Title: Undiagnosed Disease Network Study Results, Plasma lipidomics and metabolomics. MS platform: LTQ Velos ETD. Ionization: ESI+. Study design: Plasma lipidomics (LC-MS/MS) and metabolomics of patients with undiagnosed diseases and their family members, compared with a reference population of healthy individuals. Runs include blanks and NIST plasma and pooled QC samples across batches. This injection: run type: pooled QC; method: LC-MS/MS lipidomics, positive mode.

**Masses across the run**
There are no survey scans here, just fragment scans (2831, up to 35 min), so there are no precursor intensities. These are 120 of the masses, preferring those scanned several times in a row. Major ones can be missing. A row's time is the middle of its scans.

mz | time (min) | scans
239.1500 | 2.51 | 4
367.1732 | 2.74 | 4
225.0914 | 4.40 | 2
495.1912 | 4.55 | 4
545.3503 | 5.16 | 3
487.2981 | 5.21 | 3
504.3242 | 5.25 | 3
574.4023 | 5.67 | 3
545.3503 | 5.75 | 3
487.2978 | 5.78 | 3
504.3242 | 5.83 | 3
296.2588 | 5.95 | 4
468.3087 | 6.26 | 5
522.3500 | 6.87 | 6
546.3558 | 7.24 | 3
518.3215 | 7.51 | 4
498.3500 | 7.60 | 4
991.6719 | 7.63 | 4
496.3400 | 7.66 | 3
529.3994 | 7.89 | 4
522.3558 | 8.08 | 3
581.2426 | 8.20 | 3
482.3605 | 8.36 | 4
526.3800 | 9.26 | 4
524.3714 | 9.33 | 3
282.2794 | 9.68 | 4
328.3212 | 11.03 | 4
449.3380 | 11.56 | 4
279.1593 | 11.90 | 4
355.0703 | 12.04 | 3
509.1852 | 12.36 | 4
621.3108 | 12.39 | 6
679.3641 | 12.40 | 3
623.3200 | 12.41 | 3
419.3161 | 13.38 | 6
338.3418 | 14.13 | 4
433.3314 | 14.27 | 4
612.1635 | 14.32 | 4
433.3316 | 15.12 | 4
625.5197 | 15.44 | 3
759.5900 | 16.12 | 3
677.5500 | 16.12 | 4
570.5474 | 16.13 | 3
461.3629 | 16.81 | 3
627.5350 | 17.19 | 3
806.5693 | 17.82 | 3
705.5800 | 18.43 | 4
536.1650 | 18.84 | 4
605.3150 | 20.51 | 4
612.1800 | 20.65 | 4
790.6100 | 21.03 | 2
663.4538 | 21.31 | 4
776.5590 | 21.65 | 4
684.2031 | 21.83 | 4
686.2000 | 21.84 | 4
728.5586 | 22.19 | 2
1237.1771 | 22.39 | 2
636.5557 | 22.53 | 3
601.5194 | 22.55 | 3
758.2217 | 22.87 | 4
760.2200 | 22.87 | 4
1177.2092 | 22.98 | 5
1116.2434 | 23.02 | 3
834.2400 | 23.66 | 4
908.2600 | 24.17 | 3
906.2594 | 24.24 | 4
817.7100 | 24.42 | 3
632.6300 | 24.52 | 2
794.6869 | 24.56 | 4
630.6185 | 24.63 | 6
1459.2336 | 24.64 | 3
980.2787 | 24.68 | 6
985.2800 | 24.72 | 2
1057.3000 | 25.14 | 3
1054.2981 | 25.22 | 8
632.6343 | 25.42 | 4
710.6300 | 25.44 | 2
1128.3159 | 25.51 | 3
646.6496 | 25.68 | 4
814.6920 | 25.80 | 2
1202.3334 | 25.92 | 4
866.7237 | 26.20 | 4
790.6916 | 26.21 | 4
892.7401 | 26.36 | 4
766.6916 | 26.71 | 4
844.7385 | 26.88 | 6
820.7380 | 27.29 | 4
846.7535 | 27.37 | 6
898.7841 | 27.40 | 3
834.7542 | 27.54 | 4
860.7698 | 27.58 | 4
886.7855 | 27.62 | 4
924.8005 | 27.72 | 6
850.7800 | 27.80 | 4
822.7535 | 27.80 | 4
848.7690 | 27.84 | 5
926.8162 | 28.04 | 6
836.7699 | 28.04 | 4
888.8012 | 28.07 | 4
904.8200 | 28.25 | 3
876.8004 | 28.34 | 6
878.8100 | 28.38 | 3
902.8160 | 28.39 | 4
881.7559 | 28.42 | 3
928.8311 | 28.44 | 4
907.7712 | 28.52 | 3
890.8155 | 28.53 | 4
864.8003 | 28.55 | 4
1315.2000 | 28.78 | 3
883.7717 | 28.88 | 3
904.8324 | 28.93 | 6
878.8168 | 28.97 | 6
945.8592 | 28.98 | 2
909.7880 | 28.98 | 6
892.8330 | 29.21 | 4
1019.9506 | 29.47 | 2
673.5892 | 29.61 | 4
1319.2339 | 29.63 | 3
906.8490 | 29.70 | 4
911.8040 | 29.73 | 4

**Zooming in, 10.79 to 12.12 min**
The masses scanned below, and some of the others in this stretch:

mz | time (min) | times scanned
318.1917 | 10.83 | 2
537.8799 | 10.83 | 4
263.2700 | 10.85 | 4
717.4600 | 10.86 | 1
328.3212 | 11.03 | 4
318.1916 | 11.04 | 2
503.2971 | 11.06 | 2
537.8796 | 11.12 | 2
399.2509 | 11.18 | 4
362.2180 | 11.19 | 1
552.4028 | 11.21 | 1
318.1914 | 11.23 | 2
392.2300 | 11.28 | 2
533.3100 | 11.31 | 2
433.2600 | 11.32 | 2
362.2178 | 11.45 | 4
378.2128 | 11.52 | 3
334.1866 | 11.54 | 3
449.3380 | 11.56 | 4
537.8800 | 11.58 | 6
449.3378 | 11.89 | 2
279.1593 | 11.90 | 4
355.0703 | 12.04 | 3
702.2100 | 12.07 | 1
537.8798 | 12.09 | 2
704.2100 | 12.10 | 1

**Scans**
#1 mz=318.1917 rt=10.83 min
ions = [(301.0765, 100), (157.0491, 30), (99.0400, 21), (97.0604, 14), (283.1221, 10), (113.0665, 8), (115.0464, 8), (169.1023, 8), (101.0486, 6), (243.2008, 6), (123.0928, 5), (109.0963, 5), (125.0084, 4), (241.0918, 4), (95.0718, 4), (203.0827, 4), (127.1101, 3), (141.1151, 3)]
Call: Ion formula C15H28NO6+; adduct and structure open. A better scan would help confirm this. Much of the strong signal is not assigned to this ion.

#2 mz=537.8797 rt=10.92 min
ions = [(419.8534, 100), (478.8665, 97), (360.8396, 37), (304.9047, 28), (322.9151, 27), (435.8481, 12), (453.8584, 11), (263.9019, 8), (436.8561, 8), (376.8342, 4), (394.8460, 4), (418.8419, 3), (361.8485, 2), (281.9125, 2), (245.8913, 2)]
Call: Reads as inorganic or metal-containing ion.

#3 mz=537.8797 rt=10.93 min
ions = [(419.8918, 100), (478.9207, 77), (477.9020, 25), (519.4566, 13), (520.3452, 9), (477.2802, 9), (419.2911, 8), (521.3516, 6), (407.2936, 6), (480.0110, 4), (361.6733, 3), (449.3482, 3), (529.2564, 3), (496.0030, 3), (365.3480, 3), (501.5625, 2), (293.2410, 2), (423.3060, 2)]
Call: Reads as inorganic or metal-containing ion. A better scan would help confirm this.

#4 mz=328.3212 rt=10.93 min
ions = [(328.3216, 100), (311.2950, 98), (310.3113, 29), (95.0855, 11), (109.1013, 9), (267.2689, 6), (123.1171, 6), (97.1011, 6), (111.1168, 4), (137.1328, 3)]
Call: Mass differences fit NH3 to 311.2950, H2O to 310.3113. Assigned product ions: 311.2950 C20H39O2+, 310.3113 C20H40NO+, 95.0855 C7H11+. [M+H]+ of C20H41NO2; probably NAE 18:0, CCCCCCCCCCCCCCCCCC(=O)NCCO or a near isomer.

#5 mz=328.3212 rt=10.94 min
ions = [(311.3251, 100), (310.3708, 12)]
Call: Tentative composition C20H42NO2+. Much of the strong signal is not assigned to this ion.

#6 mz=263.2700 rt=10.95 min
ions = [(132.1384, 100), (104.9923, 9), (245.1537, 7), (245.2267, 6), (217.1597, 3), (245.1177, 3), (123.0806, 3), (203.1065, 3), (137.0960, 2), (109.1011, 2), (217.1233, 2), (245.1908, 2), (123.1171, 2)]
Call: Tentative composition C14H35N2O2+.

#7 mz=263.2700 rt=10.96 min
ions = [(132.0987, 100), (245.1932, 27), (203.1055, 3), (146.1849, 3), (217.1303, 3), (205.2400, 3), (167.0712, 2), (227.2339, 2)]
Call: Tentative composition C14H35N2O2+. A better scan would help confirm this. Much of the strong signal is not assigned to this ion.

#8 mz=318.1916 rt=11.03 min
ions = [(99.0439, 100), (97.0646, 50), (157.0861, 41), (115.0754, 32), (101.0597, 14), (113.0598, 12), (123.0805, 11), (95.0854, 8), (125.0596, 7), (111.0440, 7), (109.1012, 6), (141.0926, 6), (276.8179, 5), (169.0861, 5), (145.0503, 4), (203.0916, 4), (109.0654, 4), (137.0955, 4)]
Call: Fragment formulas: 157.0861 C8H13O3+, 115.0754 C6H11O2+, 99.0439 C5H7O2+, 97.0646 C6H9O+. C15H28NO6+; most likely C15H24O6 as [M+NH4]+. No structure assigned.
Ranked candidates for C15H24O6 [M+NH4]+:
- 11% CC=COC1C(C2COC(C)(C)O2)OC2OC(C)(C)OC21
- 89% none of these

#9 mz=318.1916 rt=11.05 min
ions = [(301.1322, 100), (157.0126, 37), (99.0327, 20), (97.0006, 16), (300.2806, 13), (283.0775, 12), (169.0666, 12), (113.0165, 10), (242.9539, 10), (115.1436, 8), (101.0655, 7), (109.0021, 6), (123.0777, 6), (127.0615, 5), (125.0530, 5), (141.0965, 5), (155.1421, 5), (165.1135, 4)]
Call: Ion formula C15H28NO6+; adduct and structure open. A better scan would help confirm this. Much of the strong signal is not assigned to this ion.

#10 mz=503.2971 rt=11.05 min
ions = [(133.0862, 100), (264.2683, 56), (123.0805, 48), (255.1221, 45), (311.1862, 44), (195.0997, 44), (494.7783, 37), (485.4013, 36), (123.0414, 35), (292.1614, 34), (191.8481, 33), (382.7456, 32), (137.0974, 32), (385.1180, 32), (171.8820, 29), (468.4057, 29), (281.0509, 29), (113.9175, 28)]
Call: By mass alone: 133.0862 C6H13O3+, 123.0805 C8H11O+. Often a marker: 133.0862 (polyethylene glycol unit); isomers are possible.

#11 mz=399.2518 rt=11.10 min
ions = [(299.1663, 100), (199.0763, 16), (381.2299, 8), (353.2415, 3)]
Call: Tentative composition C18H40O7P+. A better scan would help confirm this. Much of the strong signal is not assigned to this ion.

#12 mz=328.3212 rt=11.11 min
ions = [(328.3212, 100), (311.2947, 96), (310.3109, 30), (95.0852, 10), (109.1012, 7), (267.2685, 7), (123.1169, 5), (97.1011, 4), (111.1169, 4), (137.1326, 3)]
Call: Mass differences fit NH3 to 311.2947, H2O to 310.3109. Fragment formulas: 311.2947 C20H39O2+, 310.3109 C20H40NO+, 95.0852 C7H11+. [M+H]+ of C20H41NO2; probably NAE 18:0, CCCCCCCCCCCCCCCCCC(=O)NCCO or a near isomer. Likely class: Organonitrogen compounds.

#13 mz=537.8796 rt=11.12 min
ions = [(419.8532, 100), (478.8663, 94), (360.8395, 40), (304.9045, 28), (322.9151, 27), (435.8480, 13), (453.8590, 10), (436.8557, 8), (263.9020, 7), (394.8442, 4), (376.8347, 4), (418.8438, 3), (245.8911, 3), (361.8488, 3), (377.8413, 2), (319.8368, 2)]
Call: Reads as inorganic or metal-containing ion.

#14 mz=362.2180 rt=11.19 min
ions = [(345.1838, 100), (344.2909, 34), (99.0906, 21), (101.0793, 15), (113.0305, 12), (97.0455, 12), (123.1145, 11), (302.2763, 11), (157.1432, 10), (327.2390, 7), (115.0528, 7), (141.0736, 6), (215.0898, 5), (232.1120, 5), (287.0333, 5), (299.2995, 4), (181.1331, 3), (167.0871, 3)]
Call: Tentative composition C17H32NO7+. A better scan would help confirm this.

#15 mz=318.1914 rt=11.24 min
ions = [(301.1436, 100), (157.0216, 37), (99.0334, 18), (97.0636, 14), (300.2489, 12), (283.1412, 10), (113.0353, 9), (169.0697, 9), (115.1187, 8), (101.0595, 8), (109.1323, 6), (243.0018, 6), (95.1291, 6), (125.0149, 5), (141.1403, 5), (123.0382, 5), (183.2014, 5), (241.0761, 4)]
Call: Ion formula C15H28NO6+; adduct and structure open. A better scan would help confirm this. Much of the strong signal is not assigned to this ion.

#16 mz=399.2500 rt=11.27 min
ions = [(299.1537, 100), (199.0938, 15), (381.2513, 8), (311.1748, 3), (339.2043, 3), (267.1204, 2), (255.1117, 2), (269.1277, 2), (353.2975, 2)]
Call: Ion formula C18H40O7P+; adduct and structure open. A better scan would help confirm this. Much of the strong signal is not assigned to this ion.

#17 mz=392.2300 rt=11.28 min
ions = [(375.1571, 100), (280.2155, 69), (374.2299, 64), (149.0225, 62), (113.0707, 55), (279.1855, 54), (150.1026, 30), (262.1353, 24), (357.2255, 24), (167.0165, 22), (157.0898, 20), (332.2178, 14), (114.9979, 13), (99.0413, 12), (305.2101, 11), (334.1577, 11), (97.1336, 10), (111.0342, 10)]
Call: By mass alone: 150.1026 C8H12N3+, 113.0707 C5H9N2O+.

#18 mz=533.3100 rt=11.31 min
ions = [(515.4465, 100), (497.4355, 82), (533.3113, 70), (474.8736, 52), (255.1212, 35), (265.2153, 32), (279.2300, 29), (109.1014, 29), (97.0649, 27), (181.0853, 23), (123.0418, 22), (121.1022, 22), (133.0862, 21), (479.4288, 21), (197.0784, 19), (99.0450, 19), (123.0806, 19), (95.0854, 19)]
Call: Tentative composition C28H46NaO8+. A better scan would help confirm this.

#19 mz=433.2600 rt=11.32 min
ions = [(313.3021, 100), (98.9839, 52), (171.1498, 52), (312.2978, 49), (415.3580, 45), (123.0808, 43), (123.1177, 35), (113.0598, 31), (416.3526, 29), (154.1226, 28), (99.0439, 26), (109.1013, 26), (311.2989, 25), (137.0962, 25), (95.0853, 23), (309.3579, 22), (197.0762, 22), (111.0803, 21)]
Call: By mass alone: 171.1498 C9H19N2O+, 154.1226 C9H16NO+, 123.0808 C8H11O+, 113.0598 C6H9O2+, 109.1013 C8H13+.

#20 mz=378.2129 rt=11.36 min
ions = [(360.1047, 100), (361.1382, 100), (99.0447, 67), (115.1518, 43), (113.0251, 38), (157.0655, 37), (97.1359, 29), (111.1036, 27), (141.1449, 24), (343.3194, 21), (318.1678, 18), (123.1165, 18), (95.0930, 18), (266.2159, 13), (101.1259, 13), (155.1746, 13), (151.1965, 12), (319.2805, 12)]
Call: By mass alone: 123.1165 C9H15+, 99.0447 C5H7O2+.

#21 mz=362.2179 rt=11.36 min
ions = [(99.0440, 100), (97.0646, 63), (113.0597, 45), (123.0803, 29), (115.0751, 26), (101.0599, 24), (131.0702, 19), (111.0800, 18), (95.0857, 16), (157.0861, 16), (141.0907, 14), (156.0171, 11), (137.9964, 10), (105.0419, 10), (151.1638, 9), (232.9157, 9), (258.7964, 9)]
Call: Assigned product ions: 99.0440 C5H7O2+, 97.0646 C6H9O+. C17H32NO7+; most likely C17H28O7 as [M+NH4]+. No structure assigned.

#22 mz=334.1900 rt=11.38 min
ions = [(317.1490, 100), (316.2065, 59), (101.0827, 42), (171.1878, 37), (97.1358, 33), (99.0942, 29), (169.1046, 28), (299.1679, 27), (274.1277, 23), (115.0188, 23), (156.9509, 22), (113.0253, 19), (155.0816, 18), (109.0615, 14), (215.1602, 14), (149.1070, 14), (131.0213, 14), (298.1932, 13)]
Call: By mass alone: 155.0816 C7H11N2O2+, 149.1070 C9H13N2+.

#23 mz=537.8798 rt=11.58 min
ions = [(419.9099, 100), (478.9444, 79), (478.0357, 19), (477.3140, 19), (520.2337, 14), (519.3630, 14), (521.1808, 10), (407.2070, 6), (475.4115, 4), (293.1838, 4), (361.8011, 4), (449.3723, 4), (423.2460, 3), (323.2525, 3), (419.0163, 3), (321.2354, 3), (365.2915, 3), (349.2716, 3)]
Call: Reads as inorganic or metal-containing ion. A better scan would help confirm this.

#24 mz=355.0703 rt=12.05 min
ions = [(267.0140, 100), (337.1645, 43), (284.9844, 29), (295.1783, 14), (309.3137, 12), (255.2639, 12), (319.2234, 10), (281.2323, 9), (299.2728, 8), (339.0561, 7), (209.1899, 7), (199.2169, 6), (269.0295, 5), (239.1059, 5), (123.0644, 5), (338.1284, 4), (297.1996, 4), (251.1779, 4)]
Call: Reads as siloxane background ion. A better scan would help confirm this.

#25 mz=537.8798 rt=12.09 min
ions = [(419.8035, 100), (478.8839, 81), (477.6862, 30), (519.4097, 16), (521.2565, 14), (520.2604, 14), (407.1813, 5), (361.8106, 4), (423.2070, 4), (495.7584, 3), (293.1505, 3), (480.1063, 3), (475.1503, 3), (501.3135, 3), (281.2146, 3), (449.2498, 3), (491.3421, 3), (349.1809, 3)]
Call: Reads as inorganic or metal-containing ion. A better scan would help confirm this.

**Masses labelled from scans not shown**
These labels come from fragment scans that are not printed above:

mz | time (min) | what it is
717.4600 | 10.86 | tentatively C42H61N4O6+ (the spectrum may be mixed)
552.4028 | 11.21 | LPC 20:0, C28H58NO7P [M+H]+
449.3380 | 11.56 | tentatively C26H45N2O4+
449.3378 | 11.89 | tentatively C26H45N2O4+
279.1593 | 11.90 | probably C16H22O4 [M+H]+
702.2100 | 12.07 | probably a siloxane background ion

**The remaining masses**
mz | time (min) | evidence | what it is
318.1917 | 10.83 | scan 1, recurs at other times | probably C15H28NO6+ (the spectrum may be mixed) (perhaps background, or a peak's tail)
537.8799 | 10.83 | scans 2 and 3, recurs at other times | probably an inorganic or metal-containing ion (perhaps background, or a peak's tail)
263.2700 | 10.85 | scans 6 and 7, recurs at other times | tentatively C14H35N2O2+ (perhaps background, or a peak's tail)
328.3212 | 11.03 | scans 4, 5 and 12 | likely NAE 18:0 or an isomer, C20H41NO2 [M+H]+
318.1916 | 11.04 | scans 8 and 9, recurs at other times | probably C15H24O6 [M+NH4]+ (perhaps background, or a peak's tail)
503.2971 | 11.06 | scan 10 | no label
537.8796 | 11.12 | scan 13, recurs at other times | probably an inorganic or metal-containing ion (perhaps background, or a peak's tail)
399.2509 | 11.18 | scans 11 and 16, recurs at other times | tentatively C18H40O7P+ (the spectrum may be mixed) (perhaps background, or a peak's tail)
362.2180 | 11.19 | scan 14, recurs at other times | tentatively C17H32NO7+ (perhaps background, or a peak's tail)
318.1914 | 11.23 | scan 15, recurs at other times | probably C15H28NO6+ (the spectrum may be mixed) (perhaps background, or a peak's tail)
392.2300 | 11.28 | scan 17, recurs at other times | no label (perhaps background, or a peak's tail)
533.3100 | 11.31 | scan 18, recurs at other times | tentatively C28H46NaO8+ (perhaps background, or a peak's tail)
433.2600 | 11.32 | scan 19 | no label
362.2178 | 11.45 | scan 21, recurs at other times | probably C17H28O7 [M+NH4]+ (perhaps background, or a peak's tail)
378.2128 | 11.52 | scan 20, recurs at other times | no label (perhaps background, or a peak's tail)
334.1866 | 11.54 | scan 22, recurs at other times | no label (perhaps background, or a peak's tail)
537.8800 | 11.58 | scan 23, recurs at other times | probably an inorganic or metal-containing ion (perhaps background, or a peak's tail)
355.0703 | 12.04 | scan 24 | probably a siloxane background ion
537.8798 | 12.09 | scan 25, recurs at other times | probably an inorganic or metal-containing ion (perhaps background, or a peak's tail)
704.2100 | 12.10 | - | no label